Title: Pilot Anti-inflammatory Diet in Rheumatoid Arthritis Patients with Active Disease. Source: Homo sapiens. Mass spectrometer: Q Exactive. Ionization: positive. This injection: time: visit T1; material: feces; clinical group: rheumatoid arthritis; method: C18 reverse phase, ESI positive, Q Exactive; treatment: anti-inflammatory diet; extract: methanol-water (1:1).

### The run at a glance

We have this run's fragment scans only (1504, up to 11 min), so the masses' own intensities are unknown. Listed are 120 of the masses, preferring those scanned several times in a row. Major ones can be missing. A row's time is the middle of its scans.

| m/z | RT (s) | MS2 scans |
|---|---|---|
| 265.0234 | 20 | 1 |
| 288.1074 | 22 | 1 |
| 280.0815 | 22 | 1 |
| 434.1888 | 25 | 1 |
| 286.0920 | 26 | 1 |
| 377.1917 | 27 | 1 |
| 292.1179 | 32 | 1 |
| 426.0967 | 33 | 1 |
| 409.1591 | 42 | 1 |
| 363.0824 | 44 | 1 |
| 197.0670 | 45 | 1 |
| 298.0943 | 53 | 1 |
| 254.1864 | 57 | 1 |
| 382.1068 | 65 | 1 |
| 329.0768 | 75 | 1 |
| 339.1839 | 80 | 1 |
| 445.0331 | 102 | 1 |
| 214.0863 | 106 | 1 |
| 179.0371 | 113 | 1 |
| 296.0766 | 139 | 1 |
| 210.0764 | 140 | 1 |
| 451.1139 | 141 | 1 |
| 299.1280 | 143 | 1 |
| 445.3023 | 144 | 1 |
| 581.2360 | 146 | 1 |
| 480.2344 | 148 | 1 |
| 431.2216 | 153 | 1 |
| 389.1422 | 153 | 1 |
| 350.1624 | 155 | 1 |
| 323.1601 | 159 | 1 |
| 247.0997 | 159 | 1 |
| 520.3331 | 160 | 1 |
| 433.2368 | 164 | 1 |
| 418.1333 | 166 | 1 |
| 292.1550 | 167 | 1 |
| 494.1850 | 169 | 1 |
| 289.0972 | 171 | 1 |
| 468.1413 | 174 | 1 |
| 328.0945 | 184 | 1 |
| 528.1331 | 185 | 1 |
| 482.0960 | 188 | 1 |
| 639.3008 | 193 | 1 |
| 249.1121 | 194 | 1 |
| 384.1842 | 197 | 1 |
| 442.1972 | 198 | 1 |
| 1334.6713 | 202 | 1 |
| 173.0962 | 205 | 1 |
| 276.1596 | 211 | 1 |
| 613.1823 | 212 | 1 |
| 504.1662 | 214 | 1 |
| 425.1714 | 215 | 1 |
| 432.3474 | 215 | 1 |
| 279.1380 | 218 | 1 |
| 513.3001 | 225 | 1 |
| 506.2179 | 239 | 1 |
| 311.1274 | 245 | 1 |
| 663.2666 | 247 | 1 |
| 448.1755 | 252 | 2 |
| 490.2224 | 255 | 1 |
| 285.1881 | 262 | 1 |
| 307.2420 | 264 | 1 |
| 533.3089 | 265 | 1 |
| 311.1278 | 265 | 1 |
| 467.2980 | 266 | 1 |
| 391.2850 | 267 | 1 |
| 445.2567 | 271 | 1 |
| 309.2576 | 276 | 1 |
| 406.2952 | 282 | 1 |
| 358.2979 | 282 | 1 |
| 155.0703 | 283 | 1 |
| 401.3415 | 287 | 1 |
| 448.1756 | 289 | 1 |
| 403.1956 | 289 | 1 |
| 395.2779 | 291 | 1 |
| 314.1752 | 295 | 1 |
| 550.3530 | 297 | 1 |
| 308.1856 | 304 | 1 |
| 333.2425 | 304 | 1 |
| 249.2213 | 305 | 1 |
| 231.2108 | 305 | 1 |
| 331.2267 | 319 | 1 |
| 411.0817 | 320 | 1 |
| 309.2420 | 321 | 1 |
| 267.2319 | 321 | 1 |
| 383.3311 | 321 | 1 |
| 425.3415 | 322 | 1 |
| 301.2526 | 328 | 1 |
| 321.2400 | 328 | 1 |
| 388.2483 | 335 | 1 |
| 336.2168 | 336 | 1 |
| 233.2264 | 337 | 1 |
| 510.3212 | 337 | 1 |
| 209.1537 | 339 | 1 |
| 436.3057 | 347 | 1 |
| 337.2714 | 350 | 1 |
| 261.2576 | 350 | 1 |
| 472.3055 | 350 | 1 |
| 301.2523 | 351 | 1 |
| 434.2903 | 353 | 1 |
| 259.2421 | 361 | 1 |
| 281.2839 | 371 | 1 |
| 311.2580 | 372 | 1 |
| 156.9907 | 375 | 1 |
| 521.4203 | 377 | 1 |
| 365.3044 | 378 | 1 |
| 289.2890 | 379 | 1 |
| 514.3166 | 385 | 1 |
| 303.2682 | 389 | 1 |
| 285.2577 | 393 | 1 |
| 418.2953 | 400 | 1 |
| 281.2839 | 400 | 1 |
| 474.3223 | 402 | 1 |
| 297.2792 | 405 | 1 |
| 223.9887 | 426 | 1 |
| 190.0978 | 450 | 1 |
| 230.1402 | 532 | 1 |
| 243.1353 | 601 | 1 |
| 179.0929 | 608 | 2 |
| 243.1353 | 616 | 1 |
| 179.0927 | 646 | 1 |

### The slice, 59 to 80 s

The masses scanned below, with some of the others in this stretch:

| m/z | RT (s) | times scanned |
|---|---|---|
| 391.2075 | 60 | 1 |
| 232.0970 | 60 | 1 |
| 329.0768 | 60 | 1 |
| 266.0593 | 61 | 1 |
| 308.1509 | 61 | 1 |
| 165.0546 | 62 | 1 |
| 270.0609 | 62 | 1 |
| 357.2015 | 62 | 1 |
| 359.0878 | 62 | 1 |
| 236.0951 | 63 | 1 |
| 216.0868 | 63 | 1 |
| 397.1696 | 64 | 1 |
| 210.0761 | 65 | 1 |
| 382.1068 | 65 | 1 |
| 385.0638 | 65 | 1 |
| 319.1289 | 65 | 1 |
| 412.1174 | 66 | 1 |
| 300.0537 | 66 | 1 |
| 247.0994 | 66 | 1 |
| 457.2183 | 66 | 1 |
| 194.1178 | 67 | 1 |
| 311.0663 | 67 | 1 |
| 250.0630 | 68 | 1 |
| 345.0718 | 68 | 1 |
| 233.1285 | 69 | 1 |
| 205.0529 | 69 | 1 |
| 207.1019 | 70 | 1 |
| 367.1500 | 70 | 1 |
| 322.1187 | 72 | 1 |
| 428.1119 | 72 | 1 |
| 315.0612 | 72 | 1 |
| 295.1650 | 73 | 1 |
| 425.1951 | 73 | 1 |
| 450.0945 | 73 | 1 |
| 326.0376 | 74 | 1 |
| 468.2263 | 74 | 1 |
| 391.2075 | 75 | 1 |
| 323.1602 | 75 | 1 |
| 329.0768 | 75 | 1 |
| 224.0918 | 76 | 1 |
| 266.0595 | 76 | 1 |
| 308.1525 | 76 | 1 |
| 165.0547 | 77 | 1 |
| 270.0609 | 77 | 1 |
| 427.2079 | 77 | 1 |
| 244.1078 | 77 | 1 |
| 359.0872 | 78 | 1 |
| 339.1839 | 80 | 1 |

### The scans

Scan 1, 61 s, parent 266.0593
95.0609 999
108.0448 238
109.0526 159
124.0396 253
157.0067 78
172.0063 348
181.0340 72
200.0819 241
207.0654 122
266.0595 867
[M+H]+ of C11H11N3O3S; a weak lead is 3-amino-4-hydroxy-N-pyridin-2-ylbenzenesulfonamide, Nc1cc(S(=O)(=O)Nc2ccccn2)ccc1O or something close to it.
Assigned peaks: 95.0609 C5H7N2+ | 108.0448 C6H6NO+ | 109.0526 C6H7NO+• | 124.0396 C6H6NO2+ | 157.0067 C5H5N2O2S+ | 172.0063 C6H6NO3S+ | 200.0819 C11H10N3O+ | 266.0595 C11H12N3O3S+ precursor

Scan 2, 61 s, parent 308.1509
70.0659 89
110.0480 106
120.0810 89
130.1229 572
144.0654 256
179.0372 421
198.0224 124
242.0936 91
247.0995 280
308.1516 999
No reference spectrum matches. No formula scored well. Low-mass fragments fit 144.0654 C6H10NO3+, 130.1229 C7H16NO+, 120.0810 C8H10N+. Commonly read as 120.0810 (phenylalanine immonium), though other structures fit.

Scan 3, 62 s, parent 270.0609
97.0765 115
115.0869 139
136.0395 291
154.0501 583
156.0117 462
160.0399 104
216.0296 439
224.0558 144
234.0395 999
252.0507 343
C11H12NO7+; most likely C11H11NO7 as [M+H]+. No structure assigned. Class: Benzene and substituted derivatives.
Assigned peaks: 136.0395 C7H6NO2+ | 154.0501 C7H8NO3+ | 160.0399 C9H6NO2+ | 216.0296 C11H6NO4+ | 224.0558 C10H10NO5+ | 234.0395 C11H8NO5+ | 252.0507 C11H10NO6+
Possible structures for C11H11NO7 [M+H]+ (probability): O=C(O)CC(O)C(=O)Nc1ccc(O)c(C(=O)O)c1 (in silico): 17% | not listed: 83%

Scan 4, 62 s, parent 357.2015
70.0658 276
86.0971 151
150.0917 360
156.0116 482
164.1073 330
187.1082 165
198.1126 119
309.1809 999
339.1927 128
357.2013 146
Ion formula probably C17H29N2O6+.
Assigned peaks: 70.0658 C4H8N+ | 86.0971 C5H12N+ | 150.0917 C9H12NO+ | 164.1073 C10H14NO+ | 187.1082 C8H15N2O3+ | 198.1126 C10H16NO3+ | 309.1809 C16H25N2O4+ | 339.1927 C17H27N2O5+ | 357.2013 C17H29N2O6+ precursor

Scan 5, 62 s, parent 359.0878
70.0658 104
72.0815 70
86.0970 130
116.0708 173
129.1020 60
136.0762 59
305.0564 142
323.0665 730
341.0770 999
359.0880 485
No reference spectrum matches. Ranked ion formulas (unconfirmed): C17H15N2O7+, score 0.75. If right, neutral C17H14N2O7, [M+H]+. If C17H15N2O7+: assigned ions: 341.0770 C17H13N2O6+, 323.0665 C17H11N2O5+, 305.0564 C17H9N2O4+, 136.0762 C8H10NO+, 70.0658 C4H8N+. Mass differences fit H2O to 341.0770, 2 H2O to 323.0665, 3 H2O to 305.0564.

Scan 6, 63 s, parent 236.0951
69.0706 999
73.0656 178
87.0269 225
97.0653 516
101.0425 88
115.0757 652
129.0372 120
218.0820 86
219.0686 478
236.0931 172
The ion is C9H18NO4S+. Class: Carboxylic acids and derivatives.
Assigned peaks: 69.0706 C5H9+ | 73.0656 C4H9O+ | 87.0269 C4H7S+ | 97.0653 C6H9O+ | 101.0425 C5H9S+ | 115.0757 C6H11O2+ | 129.0372 C6H9OS+ | 219.0686 C9H15O4S+ | 236.0931 C9H18NO4S+ precursor

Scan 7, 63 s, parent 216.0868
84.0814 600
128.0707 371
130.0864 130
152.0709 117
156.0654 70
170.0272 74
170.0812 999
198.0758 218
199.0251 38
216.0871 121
C9H14NO5+; most likely C9H13NO5 as [M+H]+. No structure assigned. Class: Carboxylic acids and derivatives.
Assigned peaks: 84.0814 C5H10N+ | 128.0707 C6H10NO2+ | 130.0864 C6H12NO2+ | 152.0709 C8H10NO2+ | 156.0654 C7H10NO3+ | 170.0812 C8H12NO3+ | 198.0758 C9H12NO4+ | 216.0871 C9H14NO5+ precursor
Possible structures for C9H13NO5 [M+H]+ (probability): O=C(O)CC(=O)N1CCCCC1C(=O)O (in silico): 16% | not listed: 84%

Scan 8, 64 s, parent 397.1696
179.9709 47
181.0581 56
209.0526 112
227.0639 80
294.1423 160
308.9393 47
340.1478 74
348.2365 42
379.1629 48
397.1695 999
Ion formula probably C15H26N4NaO7+.
Assigned peaks: 209.0526 C4H9N4O6+ | 227.0639 C7H12N2NaO5+ | 294.1423 C12H21N3NaO4+ | 340.1478 C13H23N3NaO6+ | 397.1695 C15H26N4NaO7+ precursor

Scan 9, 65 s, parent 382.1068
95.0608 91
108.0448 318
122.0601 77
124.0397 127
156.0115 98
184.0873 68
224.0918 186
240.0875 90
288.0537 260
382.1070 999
C16H20N3O6S+; most likely C16H19N3O6S as [M+H]+. No structure assigned. Class: Benzene and substituted derivatives.
Assigned peaks: 95.0608 C5H7N2+ | 108.0448 C6H6NO+ | 122.0601 C7H8NO+ | 124.0397 C6H6NO2+ | 156.0115 C6H6NO2S+ | 184.0873 C11H10N3+ | 224.0918 C11H14NO4+ | 240.0875 C11H14NO5+ | 288.0537 C11H14NO6S+ | 382.1070 C16H20N3O6S+ precursor
Possible structures for C16H19N3O6S [M+H]+ (probability): O=S(=O)(Nc1ccccn1)c1ccc(NC2OCC(O)C(O)C2O)cc1 (in silico): 22% | O=S(=O)(Nc1ccccn1)c1ccc(N=CC(O)C(O)C(O)CO)cc1: 5% | not listed: 73%

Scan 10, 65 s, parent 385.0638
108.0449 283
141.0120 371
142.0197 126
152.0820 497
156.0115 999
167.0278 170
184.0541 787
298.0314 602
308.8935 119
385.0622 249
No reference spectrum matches. Ranked ion formulas (unconfirmed): C14H17N4O5S2+, score 0.44. Low-mass fragments fit 152.0820 C7H10N3O+, 108.0449 C6H6NO+.

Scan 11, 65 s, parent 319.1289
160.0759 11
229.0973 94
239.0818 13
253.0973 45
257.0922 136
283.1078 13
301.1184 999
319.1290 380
C16H19N2O5+; most likely C16H18N2O5 as [M+H]+. No structure assigned.
Assigned peaks: 229.0973 C13H13N2O2+ | 253.0973 C15H13N2O2+ | 257.0922 C14H13N2O3+ | 301.1184 C16H17N2O4+ | 319.1290 C16H19N2O5+ precursor

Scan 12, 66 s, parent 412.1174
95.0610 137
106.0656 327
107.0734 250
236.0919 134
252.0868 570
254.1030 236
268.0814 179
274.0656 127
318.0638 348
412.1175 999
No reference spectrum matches. No formula scored well. Low-mass fragments fit 106.0656 C7H8N+, 95.0610 C5H7N2+.

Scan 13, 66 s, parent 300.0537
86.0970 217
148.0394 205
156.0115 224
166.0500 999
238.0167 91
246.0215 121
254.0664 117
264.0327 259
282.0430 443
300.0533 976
Ion C12H14NO6S+; neutral C12H13NO6S, RDBE 7; structure open.
Assigned peaks: 148.0394 C8H6NO2+ | 156.0115 C6H6NO2S+ | 166.0500 C8H8NO3+ | 238.0167 C10H8NO4S+ | 246.0215 C12H8NO3S+ | 254.0664 C11H12NO6+ | 264.0327 C12H10NO4S+ | 282.0430 C12H12NO5S+ | 300.0533 C12H14NO6S+ precursor

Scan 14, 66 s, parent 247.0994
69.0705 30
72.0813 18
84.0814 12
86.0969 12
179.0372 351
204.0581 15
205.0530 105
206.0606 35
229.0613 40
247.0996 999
C14H16ClN2+; most likely C14H15ClN2 as [M+H]+. No structure assigned. Class: Quinolines and derivatives.
Assigned peaks: 69.0705 C5H9+ | 72.0813 C4H10N+ | 179.0372 C9H8ClN2+ | 204.0581 C12H11ClN+ | 205.0530 C11H10ClN2+ | 206.0606 C11H11ClN2+• | 247.0996 C14H16ClN2+ precursor

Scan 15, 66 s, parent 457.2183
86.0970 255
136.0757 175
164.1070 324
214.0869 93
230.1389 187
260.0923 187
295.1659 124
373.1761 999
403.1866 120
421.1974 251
C21H33N2O9+; most likely C21H32N2O9 as [M+H]+. No structure assigned. Class: Carboxylic acids and derivatives.
Assigned peaks: 86.0970 C5H12N+ | 136.0757 C8H10NO+ | 164.1070 C10H14NO+ | 214.0869 C13H12NO2+ | 230.1389 C11H20NO4+ | 295.1659 C15H23N2O4+ | 373.1761 C20H25N2O5+ | 403.1866 C21H27N2O6+ | 421.1974 C21H29N2O7+

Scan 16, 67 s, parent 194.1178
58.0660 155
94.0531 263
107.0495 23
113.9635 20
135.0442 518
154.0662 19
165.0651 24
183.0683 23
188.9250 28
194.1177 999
C11H16NO2+; most likely C11H15NO2 as [M+H]+. No structure assigned. This scan alone may not settle the call.
Assigned peaks: 58.0660 C3H8N+ | 107.0495 C7H7O+ | 135.0442 C8H7O2+ | 194.1177 C11H16NO2+ precursor

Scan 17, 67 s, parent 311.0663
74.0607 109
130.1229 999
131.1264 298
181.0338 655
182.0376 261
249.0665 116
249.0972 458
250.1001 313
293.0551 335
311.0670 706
Ion formula probably C16H11N2O5+. Another ion of the same compound would help confirm this.

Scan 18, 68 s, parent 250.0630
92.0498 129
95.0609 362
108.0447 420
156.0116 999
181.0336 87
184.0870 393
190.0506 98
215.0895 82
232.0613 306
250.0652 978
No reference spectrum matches. No formula scored well. Low-mass fragments fit 108.0447 C6H6NO+, 95.0609 C5H7N2+, 92.0498 C6H6N+.

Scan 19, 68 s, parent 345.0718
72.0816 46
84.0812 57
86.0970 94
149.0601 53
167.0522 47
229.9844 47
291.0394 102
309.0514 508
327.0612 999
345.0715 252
Ion formula probably C16H13N2O7+.
Assigned peaks: 149.0601 C9H9O2+ | 309.0514 C16H9N2O5+ | 327.0612 C16H11N2O6+ | 345.0715 C16H13N2O7+ precursor

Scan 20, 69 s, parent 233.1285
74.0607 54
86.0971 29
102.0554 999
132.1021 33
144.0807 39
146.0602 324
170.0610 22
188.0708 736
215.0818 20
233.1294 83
[M+H]+ of C13H16N2O2, probably 2-(dimethylamino)-3-(1H-indol-3-yl)propanoic acid, CN(C)C(Cc1c[nH]c2ccccc12)C(=O)O. Class: Indoles and derivatives.
Assigned peaks: 74.0607 C3H8NO+ | 102.0554 C4H8NO2+ (*C(C(=O)O)N(C)C) | 146.0602 C9H8NO+ | 188.0708 C11H10NO2+ | 233.1294 C13H17N2O2+ precursor
Possible structures for C13H16N2O2 [M+H]+ (probability): 2-(dimethylamino)-3-(1H-indol-3-yl)propanoic acid, CN(C)C(Cc1c[nH]c2ccccc12)C(=O)O: 77% | not listed: 23%

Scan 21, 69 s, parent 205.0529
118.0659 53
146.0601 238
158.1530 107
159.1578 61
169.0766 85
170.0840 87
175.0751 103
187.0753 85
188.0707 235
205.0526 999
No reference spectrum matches. No formula scored well. Mass differences fit HCl to 169.0766. Low-mass fragments fit 169.0766 C11H9N2+.

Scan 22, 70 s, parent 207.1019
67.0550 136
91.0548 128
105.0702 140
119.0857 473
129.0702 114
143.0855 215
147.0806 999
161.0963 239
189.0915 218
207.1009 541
The ion is C12H15O3+.
Assigned peaks: 67.0550 C5H7+ | 91.0548 C7H7+ | 105.0702 C8H9+ | 119.0857 C9H11+ | 129.0702 C10H9+ | 143.0855 C11H11+ | 147.0806 C10H11O+ | 161.0963 C11H13O+ | 189.0915 C12H13O2+ | 207.1009 C12H15O3+ precursor

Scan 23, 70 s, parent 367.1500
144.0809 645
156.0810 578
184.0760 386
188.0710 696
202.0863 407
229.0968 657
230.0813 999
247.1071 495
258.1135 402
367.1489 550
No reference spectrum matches. No formula scored well. Low-mass fragments fit 156.0810 C11H10N+, 144.0809 C10H10N+.

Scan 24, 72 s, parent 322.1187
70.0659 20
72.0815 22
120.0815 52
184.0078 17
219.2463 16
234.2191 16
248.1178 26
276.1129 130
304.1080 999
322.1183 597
C18H16N3O3+; most likely C18H15N3O3 as [M+H]+. No structure assigned.
Assigned peaks: 120.0815 C8H10N+ | 276.1129 C17H14N3O+ | 304.1080 C18H14N3O2+ | 322.1183 C18H16N3O3+ precursor
Possible structures for C18H15N3O3 [M+H]+ (probability): Brevianamide M, O=C1NC(O)c2nc3ccccc3c(=O)n2C1Cc1ccccc1: 50% | O=C1C2=C(C3=NCCc4c[nH]c1c43)C1(C=CC(=O)C3OC31)CCN2 (in silico): 5% | not listed: 45%

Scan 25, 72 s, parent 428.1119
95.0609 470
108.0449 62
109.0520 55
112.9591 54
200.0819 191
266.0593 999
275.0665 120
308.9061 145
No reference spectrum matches. Ranked ion formulas (unconfirmed): C17H22N3O8S+, score 0.79; C20H19ClN5O4+, score 0.11. If right, neutral C17H21N3O8S, [M+H]+. If C17H22N3O8S+: peaks explained: 275.0665 C13H11N2O5+, 266.0593 C11H12N3O3S+, 200.0819 C11H10N3O+, 108.0449 C6H6NO+, 95.0609 C5H7N2+. Mass differences fit C6H10O5 to 266.0593.

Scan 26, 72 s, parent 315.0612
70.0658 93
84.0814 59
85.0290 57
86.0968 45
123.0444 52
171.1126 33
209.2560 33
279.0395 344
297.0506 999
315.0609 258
Ion formula probably C15H11N2O6+.
Assigned peaks: 85.0290 C4H5O2+ | 123.0444 C7H7O2+ | 297.0506 C15H9N2O5+ | 315.0609 C15H11N2O6+ precursor

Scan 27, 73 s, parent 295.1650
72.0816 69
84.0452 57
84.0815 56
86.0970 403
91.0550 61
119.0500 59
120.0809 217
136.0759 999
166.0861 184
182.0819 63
C15H23N2O4+; most likely C15H22N2O4 as [M+H]+. No structure assigned. Class: Carboxylic acids and derivatives.
Assigned peaks: 72.0816 C4H10N+ | 84.0452 C4H6NO+ | 84.0815 C5H10N+ | 86.0970 C5H12N+ | 91.0550 C7H7+ | 119.0500 C8H7O+ | 120.0809 C8H10N+ | 136.0759 C8H10NO+ | 166.0861 C9H12NO2+ | 182.0819 C9H12NO3+
Possible structures for C15H22N2O4 [M+H]+ (probability): H-Tyr-Ile-OH, CCC(C)C(NC(=O)C(N)Cc1ccc(O)cc1)C(=O)O: 14% | H-Tyr-Leu-OH, CC(C)CC(NC(=O)C(N)Cc1ccc(O)cc1)C(=O)O: 13% | not listed: 73%

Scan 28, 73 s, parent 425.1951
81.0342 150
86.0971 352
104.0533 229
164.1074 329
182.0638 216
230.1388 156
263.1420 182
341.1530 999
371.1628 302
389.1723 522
Ion formula probably C17H33N2O8S+.
Assigned peaks: 81.0342 C5H5O+ | 86.0971 C5H12N+ | 104.0533 C4H10NS+ | 164.1074 C10H14NO+ | 182.0638 C9H12NOS+ | 230.1388 C11H20NO4+ | 263.1420 C11H23N2O3S+ | 341.1530 C16H25N2O4S+

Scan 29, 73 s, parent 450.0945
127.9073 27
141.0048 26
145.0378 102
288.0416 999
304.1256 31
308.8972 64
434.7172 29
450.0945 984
Ion formula probably C17H21N3NaO8S+. Another ion of the same compound would help confirm this.
Assigned peaks: 145.0378 C6H6N2NaO+ | 288.0416 C11H11N3NaO3S+ | 450.0945 C17H21N3NaO8S+ precursor

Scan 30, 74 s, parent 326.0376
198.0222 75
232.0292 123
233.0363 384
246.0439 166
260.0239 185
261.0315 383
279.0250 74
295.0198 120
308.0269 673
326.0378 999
[M+H]+ of C11H11N5O3S2, probably Urothion, CSc1c(C(O)CO)sc2nc3nc(N)[nH]c(=O)c3nc12. Class: Pteridines and derivatives.
Assigned peaks: 198.0222 C8H8NO3S+ | 232.0292 C9H6N5OS+ | 233.0363 C9H7N5OS+• | 260.0239 C10H6N5O2S+ | 261.0315 C10H7N5O2S+• | 279.0250 C10H9N5OS2+• | 295.0198 C10H9N5O2S2+• | 308.0269 C11H10N5O2S2+ | 326.0378 C11H12N5O3S2+ precursor
Possible structures for C11H11N5O3S2 [M+H]+ (probability): Urothion, CSc1c(C(O)CO)sc2nc3nc(N)[nH]c(=O)c3nc12: 76% | not listed: 24%

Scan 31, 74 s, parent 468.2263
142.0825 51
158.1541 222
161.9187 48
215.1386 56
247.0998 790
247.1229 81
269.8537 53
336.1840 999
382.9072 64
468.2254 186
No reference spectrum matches. No formula scored well. Mass differences fit C5H8O4 to 336.1840. Low-mass fragments fit 158.1541 C9H20NO+.

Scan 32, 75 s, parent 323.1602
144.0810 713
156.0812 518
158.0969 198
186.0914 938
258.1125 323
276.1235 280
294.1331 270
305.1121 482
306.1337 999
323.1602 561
C16H23N2O5+; most likely C16H22N2O5 as [M+H]+. No structure assigned.
Assigned peaks: 144.0810 C10H10N+ | 156.0812 C11H10N+ | 158.0969 C11H12N+ | 186.0914 C12H12NO+ | 258.1125 C15H16NO3+ | 276.1235 C15H18NO4+ | 306.1337 C16H20NO5+ | 323.1602 C16H23N2O5+ precursor
Possible structures for C16H22N2O5 [M+H]+ (probability): OCC(O)C(O)C(O)C(O)C1NCCc2c1[nH]c1ccccc21 (in silico): 6% | NCCc1c(C2OC(CO)C(O)C(O)C2O)[nH]c2ccccc12 (in silico): 4% | not listed: 90%

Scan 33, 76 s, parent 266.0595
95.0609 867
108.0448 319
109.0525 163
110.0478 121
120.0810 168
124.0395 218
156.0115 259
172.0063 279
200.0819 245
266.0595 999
[M+H]+ of C11H11N3O3S; a weak lead is 3-amino-4-hydroxy-N-pyridin-2-ylbenzenesulfonamide, Nc1cc(S(=O)(=O)Nc2ccccn2)ccc1O or something close to it.
Assigned peaks: 95.0609 C5H7N2+ | 108.0448 C6H6NO+ | 109.0525 C6H7NO+• | 110.0478 C5H6N2O+• | 120.0810 C8H10N+ | 124.0395 C6H6NO2+ | 156.0115 C6H6NO2S+ | 172.0063 C6H6NO3S+ | 200.0819 C11H10N3O+ | 266.0595 C11H12N3O3S+ precursor

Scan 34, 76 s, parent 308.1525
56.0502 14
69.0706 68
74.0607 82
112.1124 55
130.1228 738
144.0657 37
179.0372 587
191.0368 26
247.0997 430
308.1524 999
Cletoquine, C16H22ClN3O, [M+H]+, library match (level 2). SMILES CC(CCCNCCO)Nc1ccnc2cc(Cl)ccc12.
Assigned peaks: 69.0706 C5H9+ | 74.0607 C3H8NO+ | 112.1124 C7H14N+ | 130.1228 C7H16NO+ (*C(C)CCCNCCO) | 179.0372 C9H8ClN2+ (*Nc1ccnc2cc(Cl)ccc12) | 191.0368 C10H8ClN2+ | 247.0997 C14H16ClN2+ (*CCCC(C)Nc1ccnc2cc(Cl)ccc12) | 308.1524 C16H23ClN3O+ precursor

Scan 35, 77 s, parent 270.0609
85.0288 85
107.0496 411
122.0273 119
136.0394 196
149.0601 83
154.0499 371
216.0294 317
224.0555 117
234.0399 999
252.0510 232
C11H12NO7+; most likely C11H11NO7 as [M+H]+. No structure assigned. Class: Benzene and substituted derivatives.
Assigned peaks: 85.0288 C4H5O2+ | 107.0496 C7H7O+ | 136.0394 C7H6NO2+ | 149.0601 C9H9O2+ | 154.0499 C7H8NO3+ | 216.0294 C11H6NO4+ | 224.0555 C10H10NO5+ | 234.0399 C11H8NO5+ | 252.0510 C11H10NO6+
Possible structures for C11H11NO7 [M+H]+ (probability): O=C(O)CC(Nc1cc(C(=O)O)ccc1O)C(=O)O: 14% | O=C(O)CC(O)C(=O)Nc1ccc(O)c(C(=O)O)c1 (in silico): 6% | O=C(CC(O)C(=O)O)Nc1ccc(O)c(C(=O)O)c1 (in silico): 6% | not listed: 74%

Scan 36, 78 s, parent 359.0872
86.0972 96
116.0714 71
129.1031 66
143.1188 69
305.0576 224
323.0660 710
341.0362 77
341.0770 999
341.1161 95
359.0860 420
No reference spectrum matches. Ranked ion formulas (unconfirmed): C17H15N2O7+, score 0.78. If right, neutral C17H14N2O7, [M+H]+. If C17H15N2O7+: peaks explained: 341.0770 C17H13N2O6+, 323.0660 C17H11N2O5+. Mass differences fit H2O to 341.0770, 2 H2O to 323.0660.

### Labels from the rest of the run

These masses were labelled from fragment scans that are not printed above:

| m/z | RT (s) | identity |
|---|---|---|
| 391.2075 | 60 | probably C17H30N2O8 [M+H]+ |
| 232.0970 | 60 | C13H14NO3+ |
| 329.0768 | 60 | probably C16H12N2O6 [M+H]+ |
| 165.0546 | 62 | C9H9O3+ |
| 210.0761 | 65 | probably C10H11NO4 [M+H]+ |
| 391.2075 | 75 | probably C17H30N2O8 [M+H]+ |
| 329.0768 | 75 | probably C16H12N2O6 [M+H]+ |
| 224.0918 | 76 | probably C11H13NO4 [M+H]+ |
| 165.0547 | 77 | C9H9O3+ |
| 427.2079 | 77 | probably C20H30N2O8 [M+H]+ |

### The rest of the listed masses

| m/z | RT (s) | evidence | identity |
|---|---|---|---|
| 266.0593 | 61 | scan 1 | tentatively 3-amino-4-hydroxy-N-pyridin-2-ylbenzenesulfonamide or an isomer, C11H11N3O3S [M+H]+ |
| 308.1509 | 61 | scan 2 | no label |
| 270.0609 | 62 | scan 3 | probably C11H11NO7 [M+H]+ |
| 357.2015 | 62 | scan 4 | tentatively C17H29N2O6+ |
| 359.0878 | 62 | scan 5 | no label |
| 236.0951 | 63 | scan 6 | C9H18NO4S+ |
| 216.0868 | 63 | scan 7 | probably C9H13NO5 [M+H]+ |
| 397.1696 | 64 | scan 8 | tentatively C15H26N4NaO7+ |
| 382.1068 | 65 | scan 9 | probably C16H19N3O6S [M+H]+ |
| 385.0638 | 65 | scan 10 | no label |
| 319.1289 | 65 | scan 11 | probably C16H18N2O5 [M+H]+ |
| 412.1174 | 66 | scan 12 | no label |
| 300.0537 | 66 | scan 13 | C12H14NO6S+ |
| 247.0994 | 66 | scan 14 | probably C14H15ClN2 [M+H]+ |
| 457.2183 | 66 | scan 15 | probably C21H32N2O9 [M+H]+ |
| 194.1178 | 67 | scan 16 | probably C11H15NO2 [M+H]+ |
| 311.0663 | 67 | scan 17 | tentatively C16H11N2O5+ |
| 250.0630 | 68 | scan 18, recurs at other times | no label (perhaps background, or a peak's tail) |
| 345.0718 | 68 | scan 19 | tentatively C16H13N2O7+ |
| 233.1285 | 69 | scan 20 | likely 2-(dimethylamino)-3-(1H-indol-3-yl)propanoic acid, C13H16N2O2 [M+H]+ |
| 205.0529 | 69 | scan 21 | no label |
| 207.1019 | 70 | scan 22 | C12H15O3+ |
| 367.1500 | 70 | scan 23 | no label |
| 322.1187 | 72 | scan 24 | probably C18H15N3O3 [M+H]+ |
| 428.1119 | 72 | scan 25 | no label |
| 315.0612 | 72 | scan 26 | tentatively C15H11N2O6+ |
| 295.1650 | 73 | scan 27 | probably C15H22N2O4 [M+H]+ |
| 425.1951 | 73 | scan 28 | tentatively C17H33N2O8S+ |
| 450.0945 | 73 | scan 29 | tentatively C17H21N3NaO8S+ |
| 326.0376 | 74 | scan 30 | likely Urothion, C11H11N5O3S2 [M+H]+ |
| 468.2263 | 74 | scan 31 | no label |
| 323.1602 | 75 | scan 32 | probably C16H22N2O5 [M+H]+ |
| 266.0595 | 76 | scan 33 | tentatively 3-amino-4-hydroxy-N-pyridin-2-ylbenzenesulfonamide or an isomer, C11H11N3O3S [M+H]+ |
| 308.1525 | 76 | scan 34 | putatively Cletoquine, C16H22ClN3O [M+H]+ |
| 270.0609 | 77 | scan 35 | probably C11H11NO7 [M+H]+ |
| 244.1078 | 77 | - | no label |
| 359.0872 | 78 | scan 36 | no label |
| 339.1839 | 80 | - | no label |